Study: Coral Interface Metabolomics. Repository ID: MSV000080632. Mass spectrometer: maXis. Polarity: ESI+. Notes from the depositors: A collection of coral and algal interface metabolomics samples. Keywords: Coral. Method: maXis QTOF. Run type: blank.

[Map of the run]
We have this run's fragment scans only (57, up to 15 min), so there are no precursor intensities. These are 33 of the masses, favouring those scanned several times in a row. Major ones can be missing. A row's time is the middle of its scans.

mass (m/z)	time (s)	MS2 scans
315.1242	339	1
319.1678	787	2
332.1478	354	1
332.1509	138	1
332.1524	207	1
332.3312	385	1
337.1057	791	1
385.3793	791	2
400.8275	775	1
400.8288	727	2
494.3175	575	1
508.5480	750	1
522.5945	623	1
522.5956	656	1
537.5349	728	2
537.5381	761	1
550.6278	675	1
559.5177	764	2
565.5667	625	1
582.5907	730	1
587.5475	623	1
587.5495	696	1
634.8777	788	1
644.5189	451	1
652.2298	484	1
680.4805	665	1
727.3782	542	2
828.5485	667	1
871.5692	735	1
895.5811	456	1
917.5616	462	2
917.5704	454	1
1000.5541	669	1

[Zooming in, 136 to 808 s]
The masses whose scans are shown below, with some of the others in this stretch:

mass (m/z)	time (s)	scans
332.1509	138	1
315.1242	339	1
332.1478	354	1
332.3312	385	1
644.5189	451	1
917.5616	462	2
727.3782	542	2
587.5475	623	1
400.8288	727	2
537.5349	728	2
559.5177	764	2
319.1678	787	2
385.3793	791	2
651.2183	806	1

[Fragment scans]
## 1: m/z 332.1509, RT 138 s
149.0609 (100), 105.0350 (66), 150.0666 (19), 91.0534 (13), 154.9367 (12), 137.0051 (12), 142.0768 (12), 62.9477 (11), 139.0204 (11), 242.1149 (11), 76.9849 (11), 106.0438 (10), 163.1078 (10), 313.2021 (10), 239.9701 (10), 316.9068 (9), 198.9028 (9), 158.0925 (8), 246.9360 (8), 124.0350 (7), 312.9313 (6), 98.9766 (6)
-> Small ions: 91.0534 C7H7+.

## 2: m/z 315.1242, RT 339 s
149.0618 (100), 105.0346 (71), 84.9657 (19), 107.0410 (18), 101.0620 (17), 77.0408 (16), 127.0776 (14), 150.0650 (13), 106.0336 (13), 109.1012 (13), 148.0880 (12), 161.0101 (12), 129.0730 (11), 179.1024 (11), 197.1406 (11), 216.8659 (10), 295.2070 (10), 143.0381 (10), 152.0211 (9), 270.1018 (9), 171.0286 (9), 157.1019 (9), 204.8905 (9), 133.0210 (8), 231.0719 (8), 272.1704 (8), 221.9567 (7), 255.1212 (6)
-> Small ions: 157.1019 C12H13+, 109.1012 C8H13+.

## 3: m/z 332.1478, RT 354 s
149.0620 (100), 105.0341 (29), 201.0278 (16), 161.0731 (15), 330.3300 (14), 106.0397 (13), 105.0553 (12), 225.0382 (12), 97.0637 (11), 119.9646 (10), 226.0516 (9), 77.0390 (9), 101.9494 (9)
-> Ion formula probably C18H22NO5+. Much of the strong signal is not assigned to this ion.

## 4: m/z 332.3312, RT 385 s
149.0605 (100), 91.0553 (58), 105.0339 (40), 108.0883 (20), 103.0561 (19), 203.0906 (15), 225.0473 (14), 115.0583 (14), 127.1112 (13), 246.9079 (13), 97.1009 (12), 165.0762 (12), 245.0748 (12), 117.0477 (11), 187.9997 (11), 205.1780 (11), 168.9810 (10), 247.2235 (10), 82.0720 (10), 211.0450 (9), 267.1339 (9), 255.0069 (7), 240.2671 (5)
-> Ion formula probably C23H42N+. This spectrum alone may not be enough to confirm it. Much of the strong signal is not assigned to this ion.

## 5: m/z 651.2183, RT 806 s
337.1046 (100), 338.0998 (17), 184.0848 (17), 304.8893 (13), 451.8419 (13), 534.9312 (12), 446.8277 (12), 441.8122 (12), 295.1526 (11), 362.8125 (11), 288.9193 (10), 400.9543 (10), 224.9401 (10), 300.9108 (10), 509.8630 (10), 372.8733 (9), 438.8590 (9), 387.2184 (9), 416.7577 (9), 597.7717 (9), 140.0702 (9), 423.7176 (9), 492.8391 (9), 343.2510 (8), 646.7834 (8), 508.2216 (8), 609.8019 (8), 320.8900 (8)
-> Ion formula probably C36H36NaO10+.
Peaks:
  337.1046 = C18H18NaO5+
  338.0998 = C16H18O8+•

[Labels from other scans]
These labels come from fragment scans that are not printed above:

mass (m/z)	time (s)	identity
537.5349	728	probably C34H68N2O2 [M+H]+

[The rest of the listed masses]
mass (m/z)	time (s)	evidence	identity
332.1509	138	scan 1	unlabelled
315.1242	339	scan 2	unlabelled
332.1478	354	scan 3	tentatively C18H22NO5+ (the spectrum may be mixed)
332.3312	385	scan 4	tentatively C23H42N+ (the spectrum may be mixed)
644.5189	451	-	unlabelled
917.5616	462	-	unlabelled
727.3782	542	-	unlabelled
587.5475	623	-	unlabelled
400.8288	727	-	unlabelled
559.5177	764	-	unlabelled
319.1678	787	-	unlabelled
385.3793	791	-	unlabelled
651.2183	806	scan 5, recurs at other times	tentatively C36H36NaO10+ (perhaps background, or a peak's tail)